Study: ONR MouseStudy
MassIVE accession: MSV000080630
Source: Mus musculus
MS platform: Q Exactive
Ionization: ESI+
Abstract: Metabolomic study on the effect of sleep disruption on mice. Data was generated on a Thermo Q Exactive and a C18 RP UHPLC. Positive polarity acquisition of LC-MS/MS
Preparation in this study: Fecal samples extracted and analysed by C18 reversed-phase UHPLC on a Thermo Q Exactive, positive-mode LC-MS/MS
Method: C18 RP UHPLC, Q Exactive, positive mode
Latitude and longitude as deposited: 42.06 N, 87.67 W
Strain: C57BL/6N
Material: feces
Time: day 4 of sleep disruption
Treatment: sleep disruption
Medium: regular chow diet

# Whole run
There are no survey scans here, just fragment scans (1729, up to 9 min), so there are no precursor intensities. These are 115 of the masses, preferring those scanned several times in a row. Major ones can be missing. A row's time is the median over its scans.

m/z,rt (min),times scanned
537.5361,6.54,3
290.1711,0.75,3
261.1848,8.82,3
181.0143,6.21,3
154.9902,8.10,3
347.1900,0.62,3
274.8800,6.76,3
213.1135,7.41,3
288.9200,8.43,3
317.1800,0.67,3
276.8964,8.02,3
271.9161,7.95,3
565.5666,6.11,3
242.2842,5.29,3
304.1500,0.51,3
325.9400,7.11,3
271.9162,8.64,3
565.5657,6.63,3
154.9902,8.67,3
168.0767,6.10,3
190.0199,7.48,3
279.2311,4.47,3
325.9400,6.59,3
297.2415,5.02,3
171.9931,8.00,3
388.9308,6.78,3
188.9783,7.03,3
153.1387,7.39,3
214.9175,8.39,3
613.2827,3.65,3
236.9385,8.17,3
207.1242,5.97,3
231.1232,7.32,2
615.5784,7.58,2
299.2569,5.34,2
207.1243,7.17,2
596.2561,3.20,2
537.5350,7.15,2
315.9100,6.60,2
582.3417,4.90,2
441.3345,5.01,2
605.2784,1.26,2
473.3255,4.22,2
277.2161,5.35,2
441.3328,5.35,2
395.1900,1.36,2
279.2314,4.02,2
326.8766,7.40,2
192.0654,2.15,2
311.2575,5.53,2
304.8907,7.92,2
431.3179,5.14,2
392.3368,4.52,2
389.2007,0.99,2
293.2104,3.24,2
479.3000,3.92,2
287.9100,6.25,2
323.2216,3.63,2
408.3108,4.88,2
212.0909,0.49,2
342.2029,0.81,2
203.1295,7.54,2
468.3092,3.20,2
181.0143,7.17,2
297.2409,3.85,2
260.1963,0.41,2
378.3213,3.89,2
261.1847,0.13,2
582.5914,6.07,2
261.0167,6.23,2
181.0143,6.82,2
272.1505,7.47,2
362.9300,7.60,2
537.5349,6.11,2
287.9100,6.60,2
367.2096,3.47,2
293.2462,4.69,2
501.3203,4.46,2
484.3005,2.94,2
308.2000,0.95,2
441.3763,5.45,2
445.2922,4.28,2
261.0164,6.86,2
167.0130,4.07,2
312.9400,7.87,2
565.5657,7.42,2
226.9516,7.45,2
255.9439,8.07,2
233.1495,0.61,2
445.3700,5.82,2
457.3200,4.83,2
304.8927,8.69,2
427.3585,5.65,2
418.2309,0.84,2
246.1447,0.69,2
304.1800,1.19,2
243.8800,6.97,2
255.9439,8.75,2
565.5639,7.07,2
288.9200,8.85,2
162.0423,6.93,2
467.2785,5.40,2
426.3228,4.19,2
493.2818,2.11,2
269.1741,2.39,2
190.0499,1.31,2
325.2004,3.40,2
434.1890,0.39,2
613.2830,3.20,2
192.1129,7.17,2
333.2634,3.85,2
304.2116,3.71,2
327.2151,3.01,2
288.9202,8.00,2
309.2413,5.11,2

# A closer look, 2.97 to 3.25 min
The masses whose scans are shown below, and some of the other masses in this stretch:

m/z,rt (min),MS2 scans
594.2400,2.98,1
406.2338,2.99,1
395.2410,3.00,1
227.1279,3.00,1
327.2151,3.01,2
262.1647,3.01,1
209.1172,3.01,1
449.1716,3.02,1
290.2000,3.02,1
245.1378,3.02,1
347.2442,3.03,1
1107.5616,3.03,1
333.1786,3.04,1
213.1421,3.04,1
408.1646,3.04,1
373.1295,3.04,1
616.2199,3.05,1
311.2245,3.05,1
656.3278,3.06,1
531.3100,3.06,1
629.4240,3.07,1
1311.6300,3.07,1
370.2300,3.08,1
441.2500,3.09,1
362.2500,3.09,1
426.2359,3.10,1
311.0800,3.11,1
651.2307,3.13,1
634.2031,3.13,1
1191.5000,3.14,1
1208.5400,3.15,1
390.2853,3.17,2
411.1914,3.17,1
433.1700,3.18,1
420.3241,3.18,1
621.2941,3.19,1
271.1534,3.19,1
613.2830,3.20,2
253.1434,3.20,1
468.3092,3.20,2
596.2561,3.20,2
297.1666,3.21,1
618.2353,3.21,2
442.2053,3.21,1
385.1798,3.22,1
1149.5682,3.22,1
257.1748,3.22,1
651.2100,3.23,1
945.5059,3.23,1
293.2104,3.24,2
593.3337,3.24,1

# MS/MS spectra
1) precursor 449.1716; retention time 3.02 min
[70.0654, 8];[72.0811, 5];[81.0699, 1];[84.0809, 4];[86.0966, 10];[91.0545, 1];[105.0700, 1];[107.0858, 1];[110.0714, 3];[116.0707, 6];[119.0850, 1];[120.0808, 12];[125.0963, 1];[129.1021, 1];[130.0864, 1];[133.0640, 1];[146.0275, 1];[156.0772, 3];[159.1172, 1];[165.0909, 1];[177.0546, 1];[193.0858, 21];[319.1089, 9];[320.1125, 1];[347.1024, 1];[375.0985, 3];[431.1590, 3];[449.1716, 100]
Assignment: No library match. Ranked ion formulas (unconfirmed): C25H25N2O6+, score 0.51. The first would be C25H24N2O6 as [M+H]+. Under C25H25N2O6+: fragment formulas: 431.1590 C25H23N2O5+, 375.0985 C21H15N2O5+, 347.1024 C20H15N2O4+, 319.1089 C19H15N2O3+, 193.0858 C11H13O3+, 177.0546 C10H9O3+, 165.0909 C10H13O2+, 159.1172 C12H15+, 133.0640 C9H9O+, 130.0864 C6H12NO2+, 129.1021 C6H13N2O+, 125.0963 C8H13O+, 120.0808 C8H10N+, 119.0850 C9H11+, 116.0707 C5H10NO2+, 107.0858 C8H11+, 105.0700 C8H9+, 91.0545 C7H7+, 86.0966 C5H12N+, 84.0809 C5H10N+, 81.0699 C6H9+, 72.0811 C4H10N+, 70.0654 C4H8N+. Losses from the precursor: H2O to 431.1590.

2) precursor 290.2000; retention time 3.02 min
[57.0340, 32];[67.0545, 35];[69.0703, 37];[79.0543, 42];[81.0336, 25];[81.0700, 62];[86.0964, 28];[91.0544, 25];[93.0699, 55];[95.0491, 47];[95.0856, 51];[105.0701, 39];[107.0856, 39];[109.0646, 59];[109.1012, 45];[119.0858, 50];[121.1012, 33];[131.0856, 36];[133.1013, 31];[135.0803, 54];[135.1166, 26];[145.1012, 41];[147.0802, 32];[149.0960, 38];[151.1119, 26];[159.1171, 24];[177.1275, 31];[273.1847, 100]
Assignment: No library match. No formula scored well. Small ions: 109.1012 C8H13+, 95.0856 C7H11+, 86.0964 C5H12N+, 81.0700 C6H9+, 79.0543 C6H7+, 69.0703 C5H9+, 67.0545 C5H7+, 57.0340 C3H5O+. Possible markers: 86.0964 (leucine or isoleucine immonium).

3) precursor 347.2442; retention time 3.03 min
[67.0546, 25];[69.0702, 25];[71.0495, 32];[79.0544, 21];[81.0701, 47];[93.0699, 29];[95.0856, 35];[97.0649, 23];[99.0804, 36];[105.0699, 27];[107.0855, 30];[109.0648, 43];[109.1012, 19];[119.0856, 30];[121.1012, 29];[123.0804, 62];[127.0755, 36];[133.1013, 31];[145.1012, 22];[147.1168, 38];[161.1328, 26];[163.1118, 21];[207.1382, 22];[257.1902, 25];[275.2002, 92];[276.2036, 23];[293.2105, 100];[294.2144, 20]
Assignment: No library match. No formula scored well. Small ions: 161.1328 C12H17+, 147.1168 C11H15+, 145.1012 C11H13+, 133.1013 C10H13+, 121.1012 C9H13+, 119.0856 C9H11+, 109.1012 C8H13+, 107.0855 C8H11+, 105.0699 C8H9+, 95.0856 C7H11+, 93.0699 C7H9+, 81.0701 C6H9+, 79.0544 C6H7+, 69.0702 C5H9+, 67.0546 C5H7+.

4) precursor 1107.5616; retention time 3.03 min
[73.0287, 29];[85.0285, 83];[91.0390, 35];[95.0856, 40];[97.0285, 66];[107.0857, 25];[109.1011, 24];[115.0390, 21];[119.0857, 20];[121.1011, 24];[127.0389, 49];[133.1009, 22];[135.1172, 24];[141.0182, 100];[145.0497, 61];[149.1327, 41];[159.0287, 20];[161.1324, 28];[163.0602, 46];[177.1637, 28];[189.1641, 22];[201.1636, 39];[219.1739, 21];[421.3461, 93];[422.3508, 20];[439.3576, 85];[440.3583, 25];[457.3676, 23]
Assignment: [M+H]+ of C53H86O24; a weak lead is CC1(C)CC2C3=CCC4C5(C)CCC(OC6OC(C(=O)O)C(O)C(O)C6OC6OC(CO)C(O)C(O)C6OC6OC(CO)C(O)C(O)C6O)C(C)(CO)C5CCC4(C)C3(C)CCC2(C)C(OC2OCC(O)C(O)C2O)C1O or something close to it. Estimated probability 0.53. Class: Prenol lipids.
Assigned peaks: 73.0287 C3H5O2+ | 85.0285 C4H5O2+ | 91.0390 C3H7O3+ | 95.0856 C7H11+ | 97.0285 C5H5O2+ | 107.0857 C8H11+ | 109.1011 C8H13+ | 115.0390 C5H7O3+ | 119.0857 C9H11+ | 121.1011 C9H13+ | 127.0389 C6H7O3+ | 133.1009 C10H13+ | 135.1172 C10H15+ | 141.0182 C6H5O4+ | 145.0497 C6H9O4+ | 149.1327 C11H17+ | 159.0287 C6H7O5+ | 161.1324 C12H17+ | 163.0602 C6H11O5+ | 177.1637 C13H21+ | 189.1641 C14H21+ | 201.1636 C15H21+ | 219.1739 C15H23O+ | 421.3461 C30H45O+ | 439.3576 C30H47O2+ | 457.3676 C30H49O3+

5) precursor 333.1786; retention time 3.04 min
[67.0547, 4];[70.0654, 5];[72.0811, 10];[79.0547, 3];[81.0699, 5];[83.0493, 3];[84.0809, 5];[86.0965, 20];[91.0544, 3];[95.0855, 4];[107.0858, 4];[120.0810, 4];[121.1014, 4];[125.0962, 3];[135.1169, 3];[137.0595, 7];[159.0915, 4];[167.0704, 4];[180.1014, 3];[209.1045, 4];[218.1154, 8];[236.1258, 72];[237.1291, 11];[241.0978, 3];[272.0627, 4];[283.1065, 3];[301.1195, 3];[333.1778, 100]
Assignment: Ion C16H26N2NaO4+, likely [M+Na]+ of C16H26N2O4; structure open. This scan alone may not settle the call. Estimated probability 0.91.
Assigned peaks: 67.0547 C5H7+ | 70.0654 C4H8N+ | 72.0811 C4H10N+ | 79.0547 C6H7+ | 81.0699 C6H9+ | 83.0493 C5H7O+ | 84.0809 C5H10N+ | 86.0965 C5H12N+ | 91.0544 C7H7+ | 95.0855 C7H11+ | 107.0858 C8H11+ | 120.0810 C8H10N+ | 121.1014 C9H13+ | 125.0962 C8H13O+ | 135.1169 C10H15+ | 137.0595 C8H9O2+ | 159.0915 C10H11N2+ | 167.0704 C9H11O3+ | 218.1154 C11H17NNaO2+ | 236.1258 C11H19NNaO3+ (loss of C5H7NO) | 333.1778 C16H26N2NaO4+ precursor

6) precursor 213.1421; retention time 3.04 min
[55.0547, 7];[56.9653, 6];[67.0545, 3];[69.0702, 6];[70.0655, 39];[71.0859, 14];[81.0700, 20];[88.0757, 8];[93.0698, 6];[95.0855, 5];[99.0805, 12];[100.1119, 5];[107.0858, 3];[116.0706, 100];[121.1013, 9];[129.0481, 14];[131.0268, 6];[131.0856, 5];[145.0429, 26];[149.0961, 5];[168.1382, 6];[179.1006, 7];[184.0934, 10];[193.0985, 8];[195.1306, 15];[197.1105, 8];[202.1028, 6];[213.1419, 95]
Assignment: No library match. No formula scored well. Losses from the precursor: H2O to 195.1306. Small ions: 121.1013 C9H13+, 100.1119 C6H14N+, 93.0698 C7H9+, 81.0700 C6H9+, 71.0859 C5H11+, 70.0655 C4H8N+, 69.0702 C5H9+, 55.0547 C4H7+. Possible markers: 70.0655 (proline immonium).

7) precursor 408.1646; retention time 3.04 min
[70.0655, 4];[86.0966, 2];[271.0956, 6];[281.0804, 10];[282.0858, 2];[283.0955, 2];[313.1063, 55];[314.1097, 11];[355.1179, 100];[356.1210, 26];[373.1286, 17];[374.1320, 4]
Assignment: Ion C20H26NO8+, likely [M+NH4]+ of C20H22O8; structure open. Estimated probability 0.73.
Assigned peaks: 271.0956 C16H15O4+ | 281.0804 C17H13O4+ | 313.1063 C18H17O5+ | 355.1179 C20H19O6+ (loss of 2 H2O + NH3) | 373.1286 C20H21O7+ (loss of H2O + NH3)
Structure candidates for C20H22O8 [M+NH4]+, most likely first: 0.43 COc1cc(CCC(=O)O)cc(-c2cc(CCC(=O)O)cc(OC)c2O)c1O | 0.05 COc1ccc(-c2c(C(=O)O)cc(OC)c(OC)c2OC)c(CCC(=O)O)c1 | 0.52 none of these

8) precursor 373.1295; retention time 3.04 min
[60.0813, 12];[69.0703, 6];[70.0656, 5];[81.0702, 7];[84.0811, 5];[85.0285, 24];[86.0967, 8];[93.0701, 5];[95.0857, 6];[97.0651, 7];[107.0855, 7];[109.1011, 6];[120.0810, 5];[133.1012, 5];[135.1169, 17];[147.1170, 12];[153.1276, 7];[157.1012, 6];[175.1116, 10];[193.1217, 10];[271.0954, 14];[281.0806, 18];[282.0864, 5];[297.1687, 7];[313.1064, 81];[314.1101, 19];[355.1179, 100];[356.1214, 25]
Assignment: Elutes with scan 7, and together they fit one molecule, C20H22O8, as [M+NH4]+ there and [M+H-H2O]+ here. The ion is then C20H21O7+.
Assigned peaks: 69.0703 C5H9+ | 81.0702 C6H9+ | 85.0285 C4H5O2+ | 93.0701 C7H9+ | 95.0857 C7H11+ | 97.0651 C6H9O+ | 107.0855 C8H11+ | 109.1011 C8H13+ | 133.1012 C10H13+ | 135.1169 C10H15+ | 147.1170 C11H15+ | 157.1012 C12H13+ | 175.1116 C12H15O+ | 193.1217 C12H17O2+ | 271.0954 C16H15O4+ | 281.0806 C17H13O4+ (loss of C3H8O3) | 313.1064 C18H17O5+ (loss of C2H4O2) | 355.1179 C20H19O6+ (loss of H2O)

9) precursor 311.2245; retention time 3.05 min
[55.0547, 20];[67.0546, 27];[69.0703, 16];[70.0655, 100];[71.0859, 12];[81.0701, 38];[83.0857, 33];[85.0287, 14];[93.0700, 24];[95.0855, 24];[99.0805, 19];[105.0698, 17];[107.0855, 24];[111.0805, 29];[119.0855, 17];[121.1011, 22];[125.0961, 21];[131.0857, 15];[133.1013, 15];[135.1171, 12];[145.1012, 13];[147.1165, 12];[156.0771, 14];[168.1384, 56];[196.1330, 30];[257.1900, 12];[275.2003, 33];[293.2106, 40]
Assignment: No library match. No formula scored well. Small ions: 147.1165 C11H15+, 135.1171 C10H15+, 133.1013 C10H13+, 121.1011 C9H13+, 119.0855 C9H11+, 107.0855 C8H11+, 105.0698 C8H9+, 95.0855 C7H11+, 93.0700 C7H9+, 85.0287 C4H5O2+, 83.0857 C6H11+, 81.0701 C6H9+, 71.0859 C5H11+, 70.0655 C4H8N+, 69.0703 C5H9+, 67.0546 C5H7+, 55.0547 C4H7+. Possible markers: 70.0655 (proline immonium).

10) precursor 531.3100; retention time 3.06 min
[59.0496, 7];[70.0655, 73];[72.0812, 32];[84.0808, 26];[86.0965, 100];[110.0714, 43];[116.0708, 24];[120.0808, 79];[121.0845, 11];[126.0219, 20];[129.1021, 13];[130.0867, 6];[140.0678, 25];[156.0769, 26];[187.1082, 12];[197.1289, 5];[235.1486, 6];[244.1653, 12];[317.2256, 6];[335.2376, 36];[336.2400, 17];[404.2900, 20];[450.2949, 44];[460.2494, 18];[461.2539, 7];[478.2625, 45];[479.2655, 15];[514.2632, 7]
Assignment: Tentative composition C26H47N2O7S+. This ion alone may not settle the call. Estimated probability 0.78.
Assigned peaks: 59.0496 C3H7O+ | 70.0655 C4H8N+ | 72.0812 C4H10N+ | 84.0808 C5H10N+ | 86.0965 C5H12N+ | 116.0708 C5H10NO2+ | 120.0808 C8H10N+ | 126.0219 C2H8NO3S+ | 129.1021 C6H13N2O+ | 130.0867 C6H12NO2+ | 187.1082 C8H15N2O3+ | 197.1289 C10H17N2O2+ | 478.2625 C26H40NO5S+ (loss of 2 H2O + NH3)

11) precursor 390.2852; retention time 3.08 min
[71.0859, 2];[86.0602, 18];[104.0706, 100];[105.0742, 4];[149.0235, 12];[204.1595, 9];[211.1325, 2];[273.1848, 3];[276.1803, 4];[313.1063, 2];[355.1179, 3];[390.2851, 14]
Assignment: Tentative composition C20H40NO6+. This scan alone may not settle the call. Estimated probability 0.67.
Assigned peaks: 86.0602 C4H8NO+ | 104.0706 C4H10NO2+ | 149.0235 C8H5O3+ | 204.1595 C10H22NO3+ | 276.1803 C13H26NO5+ | 390.2851 C20H40NO6+ precursor

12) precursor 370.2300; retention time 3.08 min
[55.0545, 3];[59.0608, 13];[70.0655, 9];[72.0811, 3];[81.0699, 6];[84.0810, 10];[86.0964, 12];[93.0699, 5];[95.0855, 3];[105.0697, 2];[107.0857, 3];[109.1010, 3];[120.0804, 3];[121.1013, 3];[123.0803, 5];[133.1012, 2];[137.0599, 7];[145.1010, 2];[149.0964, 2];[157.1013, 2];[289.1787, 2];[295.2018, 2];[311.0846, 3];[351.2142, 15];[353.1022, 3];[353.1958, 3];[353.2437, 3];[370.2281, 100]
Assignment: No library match. No formula scored well. Small ions: 157.1013 C12H13+, 145.1010 C11H13+, 133.1012 C10H13+, 121.1013 C9H13+, 109.1010 C8H13+, 107.0857 C8H11+, 105.0697 C8H9+, 95.0855 C7H11+, 93.0699 C7H9+, 86.0964 C5H12N+, 84.0810 C5H10N+, 81.0699 C6H9+, 72.0811 C4H10N+, 70.0655 C4H8N+, 59.0608 C2H7N2+, 55.0545 C4H7+. Possible markers: 86.0964 (leucine or isoleucine immonium), 84.0810 (lysine or pipecolate immonium), 70.0655 (proline immonium).

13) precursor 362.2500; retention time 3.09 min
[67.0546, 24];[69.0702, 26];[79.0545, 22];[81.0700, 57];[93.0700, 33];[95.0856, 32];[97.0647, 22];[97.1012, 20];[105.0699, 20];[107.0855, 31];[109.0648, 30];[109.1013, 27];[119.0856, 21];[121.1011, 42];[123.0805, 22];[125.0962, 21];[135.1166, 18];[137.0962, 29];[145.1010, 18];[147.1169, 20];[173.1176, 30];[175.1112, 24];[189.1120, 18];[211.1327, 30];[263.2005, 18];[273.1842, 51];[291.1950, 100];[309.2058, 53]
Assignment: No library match. No formula scored well. Small ions: 147.1169 C11H15+, 145.1010 C11H13+, 135.1166 C10H15+, 121.1011 C9H13+, 119.0856 C9H11+, 109.1013 C8H13+, 107.0855 C8H11+, 105.0699 C8H9+, 97.1012 C7H13+, 95.0856 C7H11+, 93.0700 C7H9+, 81.0700 C6H9+, 79.0545 C6H7+, 69.0702 C5H9+, 67.0546 C5H7+.

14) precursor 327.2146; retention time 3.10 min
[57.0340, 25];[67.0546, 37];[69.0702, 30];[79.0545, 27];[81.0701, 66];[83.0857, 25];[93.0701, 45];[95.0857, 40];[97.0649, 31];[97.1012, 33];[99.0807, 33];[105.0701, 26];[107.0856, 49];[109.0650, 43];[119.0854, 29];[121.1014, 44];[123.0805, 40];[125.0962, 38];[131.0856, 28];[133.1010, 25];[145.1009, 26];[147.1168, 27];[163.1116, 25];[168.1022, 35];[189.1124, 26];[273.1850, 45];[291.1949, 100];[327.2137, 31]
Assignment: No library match. No formula scored well. Losses from the precursor: 2 H2O to 291.1949, 3 H2O to 273.1850. Small ions: 147.1168 C11H15+, 145.1009 C11H13+, 133.1010 C10H13+, 131.0856 C10H11+, 121.1014 C9H13+, 119.0854 C9H11+, 107.0856 C8H11+, 105.0701 C8H9+, 97.1012 C7H13+, 95.0857 C7H11+, 93.0701 C7H9+, 83.0857 C6H11+, 81.0701 C6H9+, 79.0545 C6H7+, 69.0702 C5H9+, 67.0546 C5H7+, 57.0340 C3H5O+.

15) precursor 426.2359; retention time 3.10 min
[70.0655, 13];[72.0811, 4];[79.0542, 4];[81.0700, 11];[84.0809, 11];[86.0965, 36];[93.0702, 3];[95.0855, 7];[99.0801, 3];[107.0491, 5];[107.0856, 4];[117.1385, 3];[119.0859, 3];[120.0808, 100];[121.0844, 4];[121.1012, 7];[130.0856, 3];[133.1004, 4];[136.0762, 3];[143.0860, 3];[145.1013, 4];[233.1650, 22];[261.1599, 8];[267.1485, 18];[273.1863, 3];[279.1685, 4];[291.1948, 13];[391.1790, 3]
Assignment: Ion C24H32N3O4+, likely [M+H]+ of C24H31N3O4; structure open. Estimated probability 0.92. Class: Polypeptides.
Assigned peaks: 70.0655 C4H8N+ | 72.0811 C4H10N+ | 81.0700 C6H9+ | 84.0809 C5H10N+ | 86.0965 C5H12N+ | 95.0855 C7H11+ | 107.0491 C7H7O+ | 107.0856 C8H11+ | 120.0808 C8H10N+ | 121.1012 C9H13+ | 133.1004 C10H13+ | 233.1650 C14H21N2O+ | 261.1599 C15H21N2O2+ | 267.1485 C17H19N2O+ | 291.1948 C18H27O3+
Structure candidates for C24H31N3O4 [M+H]+, most likely first: 0.25 Phe-Leu-Phe, CC(C)CC(NC(=O)C(N)Cc1ccccc1)C(=O)NC(Cc1ccccc1)C(=O)O | 0.14 Leu-Phe-Phe, CC(C)CC(N)C(=O)NC(Cc1ccccc1)C(=O)NC(Cc1ccccc1)C(=O)O | 0.04 Phe-Phe-Leu, CC(C)CC(NC(=O)C(Cc1ccccc1)NC(=O)C(N)Cc1ccccc1)C(=O)O | 0.03 Phe-Ile-Phe, CCC(C)C(NC(=O)C(N)Cc1ccccc1)C(=O)NC(Cc1ccccc1)C(=O)O | 0.54 none of these

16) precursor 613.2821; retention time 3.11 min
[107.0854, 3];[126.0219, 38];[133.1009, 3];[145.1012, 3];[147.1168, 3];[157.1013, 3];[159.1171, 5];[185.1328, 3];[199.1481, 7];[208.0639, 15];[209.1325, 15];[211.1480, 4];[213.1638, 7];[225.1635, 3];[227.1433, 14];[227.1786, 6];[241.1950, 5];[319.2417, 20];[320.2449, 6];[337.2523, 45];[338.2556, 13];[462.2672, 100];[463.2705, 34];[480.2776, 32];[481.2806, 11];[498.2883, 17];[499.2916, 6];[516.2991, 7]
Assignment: [M+NH4]+ of C26H45NO10S2; a weak lead is 3-Sulfocholyltaurine, CC(CCC(=O)NCCS(=O)(=O)O)C1CCC2C3C(O)CC4CC(OS(=O)(=O)O)CCC4(C)C3CC(O)C12C or something close to it. Estimated probability 0.52.
Assigned peaks: 126.0219 C2H8NO3S+ | 159.1171 C12H15+ | 199.1481 C15H19+ | 208.0639 C7H14NO4S+ | 211.1480 C16H19+ | 213.1638 C16H21+ | 227.1433 C16H19O+ | 227.1786 C17H23+ | 241.1950 C18H25+ | 498.2883 C23H48NO6S2+ | 516.2991 C26H46NO7S+ (loss of H3NO3S)
Structure candidates for C26H45NO10S2 [M+NH4]+, most likely first: 0.28 3-Sulfocholyltaurine, CC(CCC(=O)NCCS(=O)(=O)O)C1CCC2C3C(O)CC4CC(OS(=O)(=O)O)CCC4(C)C3CC(O)C12C | 0.14 CC(CCC(=O)NCCS(=O)(=O)O)C1CCC2C3C(OS(=O)(=O)O)CC4CC(O)CCC4(C)C3CC(O)C12C | 0.03 CC(CCC(=O)NCCS(=O)(=O)O)C1CCC2C3C(O)CC4CC(O)CCC4(C)C3CC(OS(=O)(=O)O)C12C (in silico) | 0.55 none of these

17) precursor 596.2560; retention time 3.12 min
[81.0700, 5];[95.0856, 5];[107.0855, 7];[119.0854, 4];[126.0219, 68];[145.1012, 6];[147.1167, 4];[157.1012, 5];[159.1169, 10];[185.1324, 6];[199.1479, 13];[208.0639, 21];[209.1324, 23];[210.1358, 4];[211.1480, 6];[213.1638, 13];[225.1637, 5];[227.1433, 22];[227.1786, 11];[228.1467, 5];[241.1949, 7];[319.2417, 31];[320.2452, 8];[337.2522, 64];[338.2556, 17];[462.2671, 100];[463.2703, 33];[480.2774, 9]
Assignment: Comes out with scan 16, and together they fit one molecule, C26H45NO10S2, as [M+NH4]+ there and [M+H]+ here. [M+H]+ of C26H45NO10S2; a weak lead is 3-Sulfocholyltaurine, CC(CCC(=O)NCCS(=O)(=O)O)C1CCC2C3C(O)CC4CC(OS(=O)(=O)O)CCC4(C)C3CC(O)C12C or something close to it. Estimated probability 0.52. Class: Steroids and steroid derivatives.
Assigned peaks: 81.0700 C6H9+ | 95.0856 C7H11+ | 107.0855 C8H11+ | 119.0854 C9H11+ | 126.0219 C2H8NO3S+ | 145.1012 C11H13+ | 147.1167 C11H15+ | 157.1012 C12H13+ | 159.1169 C12H15+ | 185.1324 C14H17+ | 199.1479 C15H19+ | 208.0639 C7H14NO4S+ | 209.1324 C16H17+ | 211.1480 C16H19+ | 213.1638 C16H21+ | 225.1637 C17H21+ | 227.1433 C16H19O+ | 227.1786 C17H23+ | 241.1949 C18H25+ | 319.2417 C24H31+ | 337.2522 C24H33O+ | 480.2774 C22H42NO10+
Structure candidates for C26H45NO10S2 [M+H]+, most likely first: 0.40 3-Sulfocholyltaurine, CC(CCC(=O)NCCS(=O)(=O)O)C1CCC2C3C(O)CC4CC(OS(=O)(=O)O)CCC4(C)C3CC(O)C12C | 0.13 CC(CCC(=O)NCCS(=O)(=O)O)C1CCC2C3C(OS(=O)(=O)O)CC4CC(O)CCC4(C)C3CC(O)C12C | 0.06 CC(CCC(=O)NCCS(=O)(=O)O)C1CCC2C3C(OS(=O)(=O)O)C(O)C4CC(O)CCC4(C)C3CCC12C | 0.41 none of these

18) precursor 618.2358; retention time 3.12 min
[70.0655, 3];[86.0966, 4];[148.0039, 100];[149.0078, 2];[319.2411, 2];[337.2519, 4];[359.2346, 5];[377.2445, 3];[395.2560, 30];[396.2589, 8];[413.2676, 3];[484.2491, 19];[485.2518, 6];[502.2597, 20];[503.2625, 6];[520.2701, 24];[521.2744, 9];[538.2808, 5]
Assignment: Appears at about the same time as scan 16, and the two masses fit one molecule, C26H45NO10S2, as [M+NH4]+ there and [M+Na]+ here. [M+Na]+ of C26H45NO10S2; a weak lead is 3-Sulfocholyltaurine, CC(CCC(=O)NCCS(=O)(=O)O)C1CCC2C3C(O)CC4CC(OS(=O)(=O)O)CCC4(C)C3CC(O)C12C or something close to it. Estimated probability 0.52. Class: Steroids and steroid derivatives.
Assigned peaks: 86.0966 C5H12N+ | 520.2701 C26H43NNaO6S+ (loss of H2O4S) | 538.2808 C26H45NNaO7S+ (loss of SO3)
Structure candidates for C26H45NO10S2 [M+Na]+, most likely first: 0.14 3-Sulfocholyltaurine, CC(CCC(=O)NCCS(=O)(=O)O)C1CCC2C3C(O)CC4CC(OS(=O)(=O)O)CCC4(C)C3CC(O)C12C | 0.09 CC(CCC(=O)NCCS(=O)(=O)O)C1CCC2C3C(OS(=O)(=O)O)CC4CC(O)CCC4(C)C3CC(O)C12C | 0.07 CC(CCC(=O)NCCS(=O)(=O)O)C1CCC2C3C(OS(=O)(=O)O)C(O)C4CC(O)CCC4(C)C3CCC12C | 0.70 none of these

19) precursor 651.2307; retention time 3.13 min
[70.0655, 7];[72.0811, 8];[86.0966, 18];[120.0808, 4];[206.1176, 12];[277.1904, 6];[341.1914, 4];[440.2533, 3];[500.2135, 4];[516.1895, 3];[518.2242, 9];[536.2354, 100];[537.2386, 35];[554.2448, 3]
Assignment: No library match. No formula scored well. Small ions: 86.0966 C5H12N+, 72.0811 C4H10N+, 70.0655 C4H8N+. Possible markers: 86.0966 (leucine or isoleucine immonium).

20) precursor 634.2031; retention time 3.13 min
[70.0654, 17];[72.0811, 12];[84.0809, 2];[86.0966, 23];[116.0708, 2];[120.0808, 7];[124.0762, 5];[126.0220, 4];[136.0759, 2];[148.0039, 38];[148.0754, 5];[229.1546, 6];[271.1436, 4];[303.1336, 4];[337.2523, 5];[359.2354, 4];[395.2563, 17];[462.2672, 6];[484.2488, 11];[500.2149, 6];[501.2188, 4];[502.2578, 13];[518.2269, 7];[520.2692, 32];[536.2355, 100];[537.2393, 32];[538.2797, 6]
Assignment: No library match. No formula scored well. Small ions: 120.0808 C8H10N+, 86.0966 C5H12N+, 72.0811 C4H10N+, 70.0654 C4H8N+. Possible markers: 86.0966 (leucine or isoleucine immonium), 70.0654 (proline immonium).

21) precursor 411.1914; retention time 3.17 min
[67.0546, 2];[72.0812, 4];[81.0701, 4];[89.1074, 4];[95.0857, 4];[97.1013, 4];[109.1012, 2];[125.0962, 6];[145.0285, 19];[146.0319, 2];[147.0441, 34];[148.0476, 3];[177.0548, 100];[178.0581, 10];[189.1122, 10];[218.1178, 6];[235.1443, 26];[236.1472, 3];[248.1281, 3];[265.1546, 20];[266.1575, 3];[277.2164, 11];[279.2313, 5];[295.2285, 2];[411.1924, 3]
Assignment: Likely COc1cc(C=CC(=O)NCCCCNC(=O)C=Cc2ccc(O)cc2)ccc1O (C23H26N2O5, [M+H]+). Estimated probability 0.72. Class: Cinnamic acids and derivatives.
Assigned peaks: 72.0812 C4H10N+ | 89.1074 C4H13N2+ | 97.1013 C7H13+ | 125.0962 C8H13O+ | 145.0285 C9H5O2+ | 147.0441 C9H7O2+ coumaroyl acylium | 177.0548 C10H9O3+ feruloyl acylium | 189.1122 C9H17O4+ | 218.1178 C13H16NO2+ (*CCCCNC(=O)C=Cc1ccc(O)cc1) | 235.1443 C13H19N2O2+ (*NCCCCNC(=O)C=Cc1ccc(O)cc1) | 265.1546 C14H21N2O3+ | 411.1924 C23H27N2O5+ precursor
Structure candidates for C23H26N2O5 [M+H]+, most likely first: 0.72 COc1cc(C=CC(=O)NCCCCNC(=O)C=Cc2ccc(O)cc2)ccc1O | 0.04 Coumaroyl feruloylputrescine, COc1cc(C=CC(=O)N(CCCCN)C(=O)C=Cc2ccc(O)cc2)ccc1O | 0.24 none of these

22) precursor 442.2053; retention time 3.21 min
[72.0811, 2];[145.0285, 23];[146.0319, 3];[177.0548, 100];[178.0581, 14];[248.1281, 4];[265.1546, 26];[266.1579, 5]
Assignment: Likely Diferuloyl putrescine, COc1cc(C=CC(=O)NCCCCNC(=O)C=Cc2ccc(O)c(OC)c2)ccc1O (C24H28N2O6, [M+H]+). What was isolated is the M+1 isotope of that ion. Estimated probability 0.76.

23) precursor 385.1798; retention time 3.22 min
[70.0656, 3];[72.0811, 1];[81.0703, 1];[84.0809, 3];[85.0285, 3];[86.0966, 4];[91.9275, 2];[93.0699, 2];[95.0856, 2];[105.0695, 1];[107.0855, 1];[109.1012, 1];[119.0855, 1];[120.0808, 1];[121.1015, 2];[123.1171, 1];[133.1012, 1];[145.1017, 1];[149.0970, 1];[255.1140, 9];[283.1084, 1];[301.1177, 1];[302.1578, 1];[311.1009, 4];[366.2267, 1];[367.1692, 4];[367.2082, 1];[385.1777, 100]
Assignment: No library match. No formula scored well. Losses from the precursor: H2O to 367.1692. Small ions: 149.0970 C10H13O+, 145.1017 C11H13+, 133.1012 C10H13+, 123.1171 C9H15+, 121.1015 C9H13+, 120.0808 C8H10N+, 119.0855 C9H11+, 109.1012 C8H13+, 107.0855 C8H11+, 95.0856 C7H11+, 93.0699 C7H9+, 86.0966 C5H12N+, 85.0285 C4H5O2+, 84.0809 C5H10N+, 81.0703 C6H9+, 72.0811 C4H10N+, 70.0656 C4H8N+. Possible markers: 86.0966 (leucine or isoleucine immonium), 84.0809 (lysine or pipecolate immonium), 70.0656 (proline immonium).

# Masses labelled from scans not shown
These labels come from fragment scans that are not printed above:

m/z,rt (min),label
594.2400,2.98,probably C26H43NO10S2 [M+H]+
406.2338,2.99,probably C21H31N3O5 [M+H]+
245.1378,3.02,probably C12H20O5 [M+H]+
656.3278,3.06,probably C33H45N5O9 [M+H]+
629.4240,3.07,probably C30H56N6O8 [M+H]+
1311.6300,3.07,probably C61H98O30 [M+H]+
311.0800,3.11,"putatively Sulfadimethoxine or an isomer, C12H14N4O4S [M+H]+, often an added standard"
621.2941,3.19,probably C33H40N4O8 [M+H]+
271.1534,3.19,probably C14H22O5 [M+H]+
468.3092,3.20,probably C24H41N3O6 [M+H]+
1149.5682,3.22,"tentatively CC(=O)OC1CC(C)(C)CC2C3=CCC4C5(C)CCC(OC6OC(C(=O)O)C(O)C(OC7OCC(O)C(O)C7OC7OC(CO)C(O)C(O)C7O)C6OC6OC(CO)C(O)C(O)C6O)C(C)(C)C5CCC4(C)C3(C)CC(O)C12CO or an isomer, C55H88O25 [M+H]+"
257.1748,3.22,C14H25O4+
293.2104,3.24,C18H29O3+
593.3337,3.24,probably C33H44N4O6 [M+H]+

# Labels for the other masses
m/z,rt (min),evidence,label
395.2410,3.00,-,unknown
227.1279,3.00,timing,probably [M+H-H2O]+ of the molecule that gives 245.1378 (C12H20O5)
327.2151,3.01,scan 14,unknown
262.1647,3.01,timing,probably [M+NH4]+ of the molecule that gives 245.1378 (C12H20O5)
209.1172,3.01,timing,probably [M+H-2H2O]+ of the molecule that gives 245.1378 (C12H20O5)
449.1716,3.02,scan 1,unknown
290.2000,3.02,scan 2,unknown
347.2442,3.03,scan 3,unknown
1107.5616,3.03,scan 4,"tentatively CC1(C)CC2C3=CCC4C5(C)CCC(OC6OC(C(=O)O)C(O)C(O)C6OC6OC(CO)C(O)C(O)C6OC6OC(CO)C(O)C(O)C6O)C(C)(CO)C5CCC4(C)C3(C)CCC2(C)C(OC2OCC(O)C(O)C2O)C1O or an isomer, C53H86O24 [M+H]+"
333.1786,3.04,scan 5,probably C16H26N2O4 [M+Na]+
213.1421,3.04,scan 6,unknown
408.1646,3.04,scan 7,probably C20H22O8 [M+NH4]+
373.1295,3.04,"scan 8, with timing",probably [M+H-H2O]+ of the molecule that gives 408.1646 (C20H22O8)
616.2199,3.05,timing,probably [M+Na]+ of the molecule that gives 594.2400 (C26H43NO10S2)
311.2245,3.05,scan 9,unknown
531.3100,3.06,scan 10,tentatively C26H47N2O7S+
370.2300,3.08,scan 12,unknown
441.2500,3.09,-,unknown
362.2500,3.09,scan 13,unknown
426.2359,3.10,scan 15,probably C24H31N3O4 [M+H]+
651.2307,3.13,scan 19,unknown
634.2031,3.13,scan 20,unknown
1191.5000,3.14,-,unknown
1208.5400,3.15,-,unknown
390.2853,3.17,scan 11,tentatively C20H40NO6+
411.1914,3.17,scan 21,"likely COc1cc(C=CC(=O)NCCCCNC(=O)C=Cc2ccc(O)cc2)ccc1O, C23H26N2O5 [M+H]+"
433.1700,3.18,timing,probably [M+Na]+ of the molecule that gives 411.1914 (C23H26N2O5)
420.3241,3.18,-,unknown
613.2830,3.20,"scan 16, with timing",probably [M+NH4]+ of the molecule that gives 596.2561 (tentatively 3-Sulfocholyltaurine or an isomer)
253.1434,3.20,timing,probably [M+H-H2O]+ of the molecule that gives 271.1534 (C14H22O5)
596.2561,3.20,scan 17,"tentatively 3-Sulfocholyltaurine or an isomer, C26H45NO10S2 [M+H]+"
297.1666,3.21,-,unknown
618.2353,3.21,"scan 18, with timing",probably [M+Na]+ of the molecule that gives 596.2561 (tentatively 3-Sulfocholyltaurine or an isomer)
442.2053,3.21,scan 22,perhaps an isotope peak of C24H29N2O6+
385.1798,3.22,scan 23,unknown
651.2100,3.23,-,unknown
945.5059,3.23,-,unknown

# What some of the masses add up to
- At 2.98 min, 2 masses probably come from one molecule, C26H43NO10S2: 594.2400 [M+H]+ and 616.2199 [M+Na]+.
- At 3.02 min, 4 masses probably come from one molecule, C12H20O5: 245.1378 [M+H]+, 262.1647 [M+NH4]+, 227.1279 [M+H-H2O]+ and 209.1172 [M+H-2H2O]+.
- At 3.04 min, 2 masses probably come from one molecule, C20H22O8: 408.1646 [M+NH4]+ and 373.1295 [M+H-H2O]+.
- At 3.17 min, 2 masses probably come from one molecule, likely COc1cc(C=CC(=O)NCCCCNC(=O)C=Cc2ccc(O)cc2)ccc1O (C23H26N2O5): 411.1914 [M+H]+ and 433.1700 [M+Na]+.
- At 3.19 min, 2 masses probably come from one molecule, C14H22O5: 271.1534 [M+H]+ and 253.1434 [M+H-H2O]+.
- At 3.20 min, 3 masses probably come from one molecule, tentatively 3-Sulfocholyltaurine or an isomer (C26H45NO10S2): 596.2561 [M+H]+, 618.2353 [M+Na]+ and 613.2830 [M+NH4]+.